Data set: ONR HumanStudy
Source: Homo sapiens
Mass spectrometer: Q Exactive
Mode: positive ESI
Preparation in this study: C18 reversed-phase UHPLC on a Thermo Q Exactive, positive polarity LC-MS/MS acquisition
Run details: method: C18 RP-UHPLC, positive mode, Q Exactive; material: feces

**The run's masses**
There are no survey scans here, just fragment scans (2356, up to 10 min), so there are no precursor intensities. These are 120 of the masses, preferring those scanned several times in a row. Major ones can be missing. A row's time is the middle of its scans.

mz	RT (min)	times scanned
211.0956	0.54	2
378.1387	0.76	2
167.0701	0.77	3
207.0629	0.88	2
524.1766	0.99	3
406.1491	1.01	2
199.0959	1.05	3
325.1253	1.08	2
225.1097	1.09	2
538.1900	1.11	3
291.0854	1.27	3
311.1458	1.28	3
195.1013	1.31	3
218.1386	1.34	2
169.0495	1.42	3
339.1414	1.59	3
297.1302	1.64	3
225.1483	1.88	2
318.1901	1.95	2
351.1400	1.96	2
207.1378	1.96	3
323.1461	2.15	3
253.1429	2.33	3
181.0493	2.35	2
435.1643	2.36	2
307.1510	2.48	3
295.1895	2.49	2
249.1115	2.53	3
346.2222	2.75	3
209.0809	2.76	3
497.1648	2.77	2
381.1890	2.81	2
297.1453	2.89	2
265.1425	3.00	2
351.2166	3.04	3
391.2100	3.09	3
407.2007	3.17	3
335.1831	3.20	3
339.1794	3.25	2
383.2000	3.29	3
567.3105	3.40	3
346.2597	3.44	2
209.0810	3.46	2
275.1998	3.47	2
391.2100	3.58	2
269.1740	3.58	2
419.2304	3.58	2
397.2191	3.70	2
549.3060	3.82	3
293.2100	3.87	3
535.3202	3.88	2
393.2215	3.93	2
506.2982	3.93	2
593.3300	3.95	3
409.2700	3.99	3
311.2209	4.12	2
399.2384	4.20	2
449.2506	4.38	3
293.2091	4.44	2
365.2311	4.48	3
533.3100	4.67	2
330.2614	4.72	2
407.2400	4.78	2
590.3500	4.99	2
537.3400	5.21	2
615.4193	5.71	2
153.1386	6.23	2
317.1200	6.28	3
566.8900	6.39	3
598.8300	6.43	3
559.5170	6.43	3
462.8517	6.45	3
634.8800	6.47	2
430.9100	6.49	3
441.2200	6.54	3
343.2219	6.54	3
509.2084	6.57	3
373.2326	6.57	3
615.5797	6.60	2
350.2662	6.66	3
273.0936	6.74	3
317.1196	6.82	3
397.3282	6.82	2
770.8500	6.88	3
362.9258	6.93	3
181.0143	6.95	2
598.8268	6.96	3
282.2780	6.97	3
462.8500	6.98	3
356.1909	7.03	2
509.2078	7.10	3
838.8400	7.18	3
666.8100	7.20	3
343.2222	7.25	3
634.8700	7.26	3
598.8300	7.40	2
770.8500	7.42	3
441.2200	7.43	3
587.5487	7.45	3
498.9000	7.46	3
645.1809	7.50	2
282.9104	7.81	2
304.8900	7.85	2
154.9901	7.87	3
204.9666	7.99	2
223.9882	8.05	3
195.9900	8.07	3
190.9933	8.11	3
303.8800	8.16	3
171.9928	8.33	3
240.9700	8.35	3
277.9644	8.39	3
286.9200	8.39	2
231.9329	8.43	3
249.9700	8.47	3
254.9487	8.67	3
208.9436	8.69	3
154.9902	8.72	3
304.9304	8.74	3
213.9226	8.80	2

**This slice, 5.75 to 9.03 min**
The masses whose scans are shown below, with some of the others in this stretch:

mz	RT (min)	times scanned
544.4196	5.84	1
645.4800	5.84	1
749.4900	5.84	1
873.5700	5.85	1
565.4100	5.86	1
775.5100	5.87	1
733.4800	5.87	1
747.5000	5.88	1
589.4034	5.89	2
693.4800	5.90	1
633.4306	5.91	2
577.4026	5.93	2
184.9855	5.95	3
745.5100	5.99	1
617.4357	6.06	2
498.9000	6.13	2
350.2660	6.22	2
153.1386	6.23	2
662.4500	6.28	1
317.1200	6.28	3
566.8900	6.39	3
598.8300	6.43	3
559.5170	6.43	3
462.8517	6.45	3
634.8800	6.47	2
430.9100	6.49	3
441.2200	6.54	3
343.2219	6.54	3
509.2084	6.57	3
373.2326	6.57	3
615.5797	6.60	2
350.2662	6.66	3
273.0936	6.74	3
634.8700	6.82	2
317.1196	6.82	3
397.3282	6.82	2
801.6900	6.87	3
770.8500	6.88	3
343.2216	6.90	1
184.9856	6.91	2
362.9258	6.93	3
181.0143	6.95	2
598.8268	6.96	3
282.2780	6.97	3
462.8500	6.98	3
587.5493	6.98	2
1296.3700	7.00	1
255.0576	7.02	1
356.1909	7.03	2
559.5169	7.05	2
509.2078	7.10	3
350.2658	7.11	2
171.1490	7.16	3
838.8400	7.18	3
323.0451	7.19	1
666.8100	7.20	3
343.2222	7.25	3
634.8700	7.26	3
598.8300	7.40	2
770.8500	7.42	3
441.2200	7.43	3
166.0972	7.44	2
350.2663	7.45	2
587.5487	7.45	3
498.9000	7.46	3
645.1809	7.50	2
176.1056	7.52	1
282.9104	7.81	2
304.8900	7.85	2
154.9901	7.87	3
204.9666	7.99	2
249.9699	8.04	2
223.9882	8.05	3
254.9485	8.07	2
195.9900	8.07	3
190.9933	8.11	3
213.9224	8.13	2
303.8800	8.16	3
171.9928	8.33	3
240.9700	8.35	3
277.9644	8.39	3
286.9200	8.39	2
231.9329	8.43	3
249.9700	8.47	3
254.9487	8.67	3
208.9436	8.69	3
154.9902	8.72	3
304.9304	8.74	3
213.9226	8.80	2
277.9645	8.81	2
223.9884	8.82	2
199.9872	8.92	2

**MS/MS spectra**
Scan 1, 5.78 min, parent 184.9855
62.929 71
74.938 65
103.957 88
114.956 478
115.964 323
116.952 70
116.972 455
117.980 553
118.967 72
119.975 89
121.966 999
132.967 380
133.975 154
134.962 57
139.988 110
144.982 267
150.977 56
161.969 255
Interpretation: Likely inorganic or metal-containing ion.

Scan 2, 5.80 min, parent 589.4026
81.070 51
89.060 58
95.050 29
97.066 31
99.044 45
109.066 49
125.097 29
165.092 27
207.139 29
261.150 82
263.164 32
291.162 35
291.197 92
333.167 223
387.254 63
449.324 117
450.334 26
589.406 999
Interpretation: Best ion formula, uncertain: C33H58NaO7+. A better scan would help confirm this.
Fragment ions: 589.406 = C33H58NaO7+ precursor; 387.254 = C22H36NaO4+; 333.167 = C17H26NaO5+; 291.197 = C18H27O3+; 263.164 = C16H23O3+; 261.150 = C16H21O3+; 207.139 = C13H19O2+; 165.092 = C10H13O2+; 109.066 = C7H9O+; 99.044 = C5H7O2+; 97.066 = C6H9O+; 95.050 = C6H7O+; 81.070 = C6H9+

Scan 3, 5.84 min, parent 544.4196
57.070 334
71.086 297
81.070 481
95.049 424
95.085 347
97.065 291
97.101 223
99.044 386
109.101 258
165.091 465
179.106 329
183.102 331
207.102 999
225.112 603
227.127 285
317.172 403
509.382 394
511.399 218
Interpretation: Likely formula C30H54O7 ([M+NH4]+, ion C30H58NO7+).
Fragment ions: 509.382 = C30H53O6+; 227.127 = C12H19O4+; 225.112 = C12H17O4+; 207.102 = C12H15O3+; 183.102 = C10H15O3+; 179.106 = C11H15O2+; 165.091 = C10H13O2+; 109.101 = C8H13+; 99.044 = C5H7O2+; 97.101 = C7H13+; 97.065 = C6H9O+; 95.085 = C7H11+; 95.049 = C6H7O+; 81.070 = C6H9+; 71.086 = C5H11+; 57.070 = C4H9+

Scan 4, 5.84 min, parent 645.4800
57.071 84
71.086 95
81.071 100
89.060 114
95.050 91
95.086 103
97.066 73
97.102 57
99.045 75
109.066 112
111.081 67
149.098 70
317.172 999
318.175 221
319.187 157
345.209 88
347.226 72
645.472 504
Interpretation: Small ions: 109.066 C7H9O+, 99.045 C5H7O2+, 97.102 C7H13+, 97.066 C6H9O+, 95.086 C7H11+, 95.050 C6H7O+, 89.060 C4H9O2+, 81.071 C6H9+, 71.086 C5H11+, 57.071 C4H9+. No confident formula. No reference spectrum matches.

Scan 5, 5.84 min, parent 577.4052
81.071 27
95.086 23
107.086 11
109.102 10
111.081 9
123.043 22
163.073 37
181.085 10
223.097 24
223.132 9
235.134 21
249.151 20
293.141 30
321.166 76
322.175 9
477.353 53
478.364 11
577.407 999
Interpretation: Likely formula C32H58O7 ([M+Na]+, ion C32H58NaO7+).
Fragment ions: 577.407 = C32H58NaO7+ precursor; 477.353 = C27H50NaO5+; 321.166 = C16H26NaO5+; 249.151 = C15H21O3+; 235.134 = C14H19O3+; 223.097 = C12H15O4+; 181.085 = C10H13O3+; 163.073 = C8H12NaO2+; 111.081 = C7H11O+; 109.102 = C8H13+; 107.086 = C8H11+; 95.086 = C7H11+; 81.071 = C6H9+

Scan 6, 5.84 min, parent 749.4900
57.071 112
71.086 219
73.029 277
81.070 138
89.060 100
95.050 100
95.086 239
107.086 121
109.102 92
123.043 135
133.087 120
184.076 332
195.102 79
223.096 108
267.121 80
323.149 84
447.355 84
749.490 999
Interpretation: Small ions: 109.102 C8H13+, 107.086 C8H11+, 95.086 C7H11+, 89.060 C4H9O2+, 81.070 C6H9+, 73.029 C3H5O2+, 71.086 C5H11+, 57.071 C4H9+. No confident formula. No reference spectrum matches.

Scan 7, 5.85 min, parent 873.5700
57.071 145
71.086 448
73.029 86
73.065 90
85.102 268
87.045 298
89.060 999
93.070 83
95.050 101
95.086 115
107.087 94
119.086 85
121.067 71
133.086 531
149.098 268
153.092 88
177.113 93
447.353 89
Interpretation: Small ions: 119.086 C9H11+, 107.087 C8H11+, 95.086 C7H11+, 93.070 C7H9+, 89.060 C4H9O2+, 87.045 C4H7O2+, 85.102 C6H13+, 73.029 C3H5O2+, 71.086 C5H11+, 57.071 C4H9+. No confident formula. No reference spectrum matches.

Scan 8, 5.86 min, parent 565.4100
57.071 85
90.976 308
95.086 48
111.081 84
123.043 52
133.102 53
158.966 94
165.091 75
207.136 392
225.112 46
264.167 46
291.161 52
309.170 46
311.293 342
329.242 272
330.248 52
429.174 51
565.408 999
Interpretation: Small ions: 111.081 C7H11O+, 95.086 C7H11+, 57.071 C4H9+. No confident formula. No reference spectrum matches.

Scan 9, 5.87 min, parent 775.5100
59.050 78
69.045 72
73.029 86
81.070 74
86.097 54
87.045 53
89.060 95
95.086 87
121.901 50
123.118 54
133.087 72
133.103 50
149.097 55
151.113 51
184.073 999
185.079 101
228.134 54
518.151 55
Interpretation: Small ions: 151.113 C10H15O+, 123.118 C9H15+, 95.086 C7H11+, 89.060 C4H9O2+, 87.045 C4H7O2+, 86.097 C5H12N+, 81.070 C6H9+, 73.029 C3H5O2+, 69.045 C3H5N2+, 59.050 C3H7O+. No confident formula. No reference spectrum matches.

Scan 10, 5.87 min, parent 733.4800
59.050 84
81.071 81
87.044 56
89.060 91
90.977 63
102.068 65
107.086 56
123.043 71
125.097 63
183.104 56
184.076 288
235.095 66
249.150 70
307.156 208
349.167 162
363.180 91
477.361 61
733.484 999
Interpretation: Small ions: 107.086 C8H11+, 89.060 C4H9O2+, 87.044 C4H7O2+, 81.071 C6H9+, 59.050 C3H7O+. No confident formula. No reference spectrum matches.

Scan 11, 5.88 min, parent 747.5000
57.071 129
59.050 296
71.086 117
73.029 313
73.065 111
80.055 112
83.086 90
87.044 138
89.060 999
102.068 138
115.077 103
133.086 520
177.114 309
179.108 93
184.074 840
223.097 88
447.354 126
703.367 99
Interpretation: Small ions: 89.060 C4H9O2+, 87.044 C4H7O2+, 83.086 C6H11+, 73.029 C3H5O2+, 71.086 C5H11+, 59.050 C3H7O+, 57.071 C4H9+. No confident formula. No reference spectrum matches.

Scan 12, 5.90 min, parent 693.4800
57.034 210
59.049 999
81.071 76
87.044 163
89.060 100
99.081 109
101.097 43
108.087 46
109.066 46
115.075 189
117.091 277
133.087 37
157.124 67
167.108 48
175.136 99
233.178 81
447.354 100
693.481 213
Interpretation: Small ions: 157.124 C9H17O2+, 99.081 C6H11O+, 89.060 C4H9O2+, 87.044 C4H7O2+, 81.071 C6H9+, 59.049 C3H7O+, 57.034 C3H5O+. No confident formula. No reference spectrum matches.

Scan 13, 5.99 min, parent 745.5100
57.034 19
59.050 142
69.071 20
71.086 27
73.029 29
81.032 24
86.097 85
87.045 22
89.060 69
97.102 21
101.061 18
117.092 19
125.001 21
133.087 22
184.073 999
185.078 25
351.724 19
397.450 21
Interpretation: Small ions: 89.060 C4H9O2+, 86.097 C5H12N+, 59.050 C3H7O+. No confident formula. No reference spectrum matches.

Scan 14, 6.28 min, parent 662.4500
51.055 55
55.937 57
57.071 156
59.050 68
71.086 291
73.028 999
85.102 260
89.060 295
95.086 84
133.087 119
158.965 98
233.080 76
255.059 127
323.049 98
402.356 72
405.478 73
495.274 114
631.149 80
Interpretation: Likely formula C34H60O11 ([M+NH4]+, ion C34H64NO11+).
Fragment ions: 402.356 = C23H48NO4+; 233.080 = C13H13O4+; 95.086 = C7H11+; 89.060 = C4H9O2+; 85.102 = C6H13+; 73.028 = C3H5O2+; 71.086 = C5H11+; 59.050 = C3H7O+; 57.071 = C4H9+
Ranked candidates for C34H60O11 [M+NH4]+: CCCCCCCCCc1ccc(OCCOCCOCCOCCOCCOCCOCCOCCOCCOC=O)cc1 (in silico) 14%; CCCCCCCCCc1ccc(OCCOCCOCCOCCOCCOCCOCCOCCOCCC(=O)O)cc1 13%; CCCCCCCCCc1ccc(OCCOCCOCCOCCOCCOCCOCCOCCOCC(=O)OC)cc1 5%; none of these 68%

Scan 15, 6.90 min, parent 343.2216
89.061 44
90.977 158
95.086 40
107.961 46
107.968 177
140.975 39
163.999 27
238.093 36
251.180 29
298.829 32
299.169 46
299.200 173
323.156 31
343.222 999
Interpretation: Small ions: 95.086 C7H11+, 89.061 C4H9O2+. No confident formula. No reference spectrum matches.

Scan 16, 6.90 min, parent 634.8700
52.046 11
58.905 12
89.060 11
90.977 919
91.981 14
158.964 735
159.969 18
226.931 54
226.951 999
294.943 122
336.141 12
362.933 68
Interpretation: Likely inorganic or metal-containing ion.

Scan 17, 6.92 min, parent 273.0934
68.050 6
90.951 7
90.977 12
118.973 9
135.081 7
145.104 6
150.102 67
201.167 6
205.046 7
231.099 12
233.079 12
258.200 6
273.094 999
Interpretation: Small ions: 68.050 C4H6N+. No confident formula. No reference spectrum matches.

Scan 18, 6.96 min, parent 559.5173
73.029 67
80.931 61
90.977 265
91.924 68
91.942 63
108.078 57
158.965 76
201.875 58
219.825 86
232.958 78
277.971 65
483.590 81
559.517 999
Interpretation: Likely inorganic or metal-containing ion. A better scan would help confirm this.

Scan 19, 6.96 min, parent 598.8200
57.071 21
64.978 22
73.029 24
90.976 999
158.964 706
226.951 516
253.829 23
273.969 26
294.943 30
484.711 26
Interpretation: Likely inorganic or metal-containing ion.

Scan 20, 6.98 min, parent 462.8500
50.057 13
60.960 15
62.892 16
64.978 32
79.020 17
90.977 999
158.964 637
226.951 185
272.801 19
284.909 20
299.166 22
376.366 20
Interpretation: Reads as salt cluster ion (C4H8O10Cl2Na6K+).

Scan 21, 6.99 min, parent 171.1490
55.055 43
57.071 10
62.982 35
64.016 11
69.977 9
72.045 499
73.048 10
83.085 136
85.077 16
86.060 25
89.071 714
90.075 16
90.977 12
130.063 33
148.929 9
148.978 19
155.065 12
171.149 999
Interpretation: Likely formula C9H18N2O ([M+H]+, ion C9H19N2O+).
Fragment ions: 171.149 = C9H19N2O+ precursor; 89.071 = C3H9N2O+; 83.085 = C6H11+; 72.045 = C3H6NO+; 55.055 = C4H7+
Ranked candidates for C9H18N2O [M+H]+: 3-Cyclohexyl-1,1-dimethylurea, CN(C)C(=O)NC1CCCCC1 28%; none of these 72%

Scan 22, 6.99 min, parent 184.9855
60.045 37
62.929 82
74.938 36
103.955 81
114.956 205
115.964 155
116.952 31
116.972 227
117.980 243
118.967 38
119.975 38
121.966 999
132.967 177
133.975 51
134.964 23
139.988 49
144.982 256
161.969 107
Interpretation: Likely inorganic or metal-containing ion.

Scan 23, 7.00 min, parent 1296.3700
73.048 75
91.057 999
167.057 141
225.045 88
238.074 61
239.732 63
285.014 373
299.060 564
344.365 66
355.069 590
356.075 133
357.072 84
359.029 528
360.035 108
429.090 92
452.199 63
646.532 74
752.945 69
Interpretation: Likely siloxane background ion.

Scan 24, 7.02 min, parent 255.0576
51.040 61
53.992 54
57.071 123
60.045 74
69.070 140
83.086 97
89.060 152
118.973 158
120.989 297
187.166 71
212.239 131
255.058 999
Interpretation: Small ions: 89.060 C4H9O2+, 60.045 C2H6NO+. Ranked ion formulas (unconfirmed): C8H12N2NaO6+, score 0.09. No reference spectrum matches.

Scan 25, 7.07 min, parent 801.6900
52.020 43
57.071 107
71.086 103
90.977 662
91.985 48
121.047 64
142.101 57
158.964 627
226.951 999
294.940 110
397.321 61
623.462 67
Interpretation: Small ions: 71.086 C5H11+, 57.071 C4H9+. No confident formula. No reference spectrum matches.

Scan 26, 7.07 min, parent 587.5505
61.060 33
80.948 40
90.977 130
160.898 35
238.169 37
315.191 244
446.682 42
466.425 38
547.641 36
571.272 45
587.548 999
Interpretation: Likely inorganic or metal-containing ion.

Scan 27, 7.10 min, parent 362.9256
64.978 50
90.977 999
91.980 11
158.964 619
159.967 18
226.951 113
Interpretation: Likely salt cluster ion.

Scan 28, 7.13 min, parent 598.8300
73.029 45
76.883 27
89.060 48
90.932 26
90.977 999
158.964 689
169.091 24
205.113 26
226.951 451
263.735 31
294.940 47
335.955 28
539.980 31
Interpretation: Likely inorganic or metal-containing ion.

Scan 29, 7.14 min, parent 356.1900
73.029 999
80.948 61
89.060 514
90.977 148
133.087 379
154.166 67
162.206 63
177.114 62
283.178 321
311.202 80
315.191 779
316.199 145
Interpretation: Small ions: 89.060 C4H9O2+, 73.029 C3H5O2+. No confident formula. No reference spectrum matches.

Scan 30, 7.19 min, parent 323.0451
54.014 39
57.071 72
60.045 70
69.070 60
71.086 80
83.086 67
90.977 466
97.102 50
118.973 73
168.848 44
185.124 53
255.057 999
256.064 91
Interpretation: Small ions: 83.086 C6H11+, 71.086 C5H11+, 69.070 C5H9+, 60.045 C2H6NO+, 57.071 C4H9+. No confident formula. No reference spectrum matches.

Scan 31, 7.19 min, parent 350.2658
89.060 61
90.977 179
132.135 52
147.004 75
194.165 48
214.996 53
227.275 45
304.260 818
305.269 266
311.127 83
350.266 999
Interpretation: Precursor loses CH2O2 to 304.260. Small ions: 89.060 C4H9O2+. No confident formula. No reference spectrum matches.

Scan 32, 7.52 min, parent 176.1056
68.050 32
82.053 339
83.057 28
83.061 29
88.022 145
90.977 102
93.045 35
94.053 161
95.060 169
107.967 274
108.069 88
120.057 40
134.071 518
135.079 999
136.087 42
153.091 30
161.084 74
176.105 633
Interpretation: The ion is C9H15NNaO+. This ion alone may not settle the call.

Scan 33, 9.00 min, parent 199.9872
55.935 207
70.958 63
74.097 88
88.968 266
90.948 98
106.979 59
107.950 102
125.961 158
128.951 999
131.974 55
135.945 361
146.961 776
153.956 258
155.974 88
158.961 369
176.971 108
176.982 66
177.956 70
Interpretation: Likely inorganic or metal-containing ion.

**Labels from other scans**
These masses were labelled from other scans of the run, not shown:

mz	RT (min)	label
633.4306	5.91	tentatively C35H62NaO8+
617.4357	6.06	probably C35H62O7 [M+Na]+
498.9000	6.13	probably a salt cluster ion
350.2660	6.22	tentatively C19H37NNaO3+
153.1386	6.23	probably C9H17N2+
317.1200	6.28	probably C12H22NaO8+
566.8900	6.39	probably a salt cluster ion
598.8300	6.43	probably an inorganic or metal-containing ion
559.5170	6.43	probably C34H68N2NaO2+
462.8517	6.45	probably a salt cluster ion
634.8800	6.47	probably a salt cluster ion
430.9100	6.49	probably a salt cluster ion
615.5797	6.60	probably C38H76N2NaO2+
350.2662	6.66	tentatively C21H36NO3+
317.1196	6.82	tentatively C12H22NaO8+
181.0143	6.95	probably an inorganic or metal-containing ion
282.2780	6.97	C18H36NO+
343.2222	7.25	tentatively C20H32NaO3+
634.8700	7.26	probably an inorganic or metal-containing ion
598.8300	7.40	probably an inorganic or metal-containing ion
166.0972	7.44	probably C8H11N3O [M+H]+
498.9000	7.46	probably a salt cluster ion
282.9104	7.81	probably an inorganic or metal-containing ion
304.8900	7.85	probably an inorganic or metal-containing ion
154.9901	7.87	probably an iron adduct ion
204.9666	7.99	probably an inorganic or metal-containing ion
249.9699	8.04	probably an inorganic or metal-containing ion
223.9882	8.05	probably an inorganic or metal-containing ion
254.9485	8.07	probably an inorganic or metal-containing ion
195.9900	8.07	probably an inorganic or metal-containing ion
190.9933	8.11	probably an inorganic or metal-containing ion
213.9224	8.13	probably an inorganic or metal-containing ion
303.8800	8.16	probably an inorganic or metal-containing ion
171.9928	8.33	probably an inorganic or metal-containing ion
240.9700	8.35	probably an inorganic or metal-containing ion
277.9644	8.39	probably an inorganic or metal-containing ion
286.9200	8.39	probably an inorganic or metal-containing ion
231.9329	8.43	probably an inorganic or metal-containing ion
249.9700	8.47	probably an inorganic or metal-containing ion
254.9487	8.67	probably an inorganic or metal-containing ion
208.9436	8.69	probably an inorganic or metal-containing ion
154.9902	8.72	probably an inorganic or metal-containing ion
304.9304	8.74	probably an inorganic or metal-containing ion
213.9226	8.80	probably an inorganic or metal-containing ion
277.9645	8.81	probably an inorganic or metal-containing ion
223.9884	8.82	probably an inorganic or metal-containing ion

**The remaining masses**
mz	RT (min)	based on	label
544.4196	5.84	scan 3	probably C30H54O7 [M+NH4]+
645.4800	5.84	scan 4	unknown
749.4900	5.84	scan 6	unknown
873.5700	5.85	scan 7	unknown
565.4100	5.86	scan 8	unknown
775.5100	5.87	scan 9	unknown
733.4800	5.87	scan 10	unknown
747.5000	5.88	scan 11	unknown
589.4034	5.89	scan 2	tentatively C33H58NaO7+
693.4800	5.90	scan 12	unknown
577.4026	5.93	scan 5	probably C32H58O7 [M+Na]+
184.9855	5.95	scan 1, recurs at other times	probably an inorganic or metal-containing ion (perhaps background, or a peak's tail)
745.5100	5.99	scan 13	unknown
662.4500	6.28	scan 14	probably C34H60O11 [M+NH4]+
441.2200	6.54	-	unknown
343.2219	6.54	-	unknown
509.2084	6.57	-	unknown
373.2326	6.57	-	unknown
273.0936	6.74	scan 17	unknown
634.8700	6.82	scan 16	probably an inorganic or metal-containing ion
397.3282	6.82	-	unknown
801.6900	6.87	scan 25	unknown
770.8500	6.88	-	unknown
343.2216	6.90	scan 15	unknown
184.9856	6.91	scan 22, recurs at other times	probably an inorganic or metal-containing ion (perhaps background, or a peak's tail)
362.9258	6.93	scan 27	probably a salt cluster ion
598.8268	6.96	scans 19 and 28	probably an inorganic or metal-containing ion
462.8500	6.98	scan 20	probably a salt cluster ion
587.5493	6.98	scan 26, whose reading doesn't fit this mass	unknown
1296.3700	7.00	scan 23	probably a siloxane background ion
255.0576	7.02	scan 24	unknown
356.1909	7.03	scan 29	unknown
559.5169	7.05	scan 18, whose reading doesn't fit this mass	unknown
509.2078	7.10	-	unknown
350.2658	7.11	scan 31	unknown
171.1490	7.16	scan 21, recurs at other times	probably C9H18N2O [M+H]+ (perhaps background, or a peak's tail)
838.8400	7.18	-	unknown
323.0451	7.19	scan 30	unknown
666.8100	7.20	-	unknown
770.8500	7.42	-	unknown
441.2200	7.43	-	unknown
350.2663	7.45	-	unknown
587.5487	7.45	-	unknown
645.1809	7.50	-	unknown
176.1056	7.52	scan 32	probably C9H15NNaO+
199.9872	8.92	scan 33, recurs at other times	probably an inorganic or metal-containing ion (perhaps background, or a peak's tail)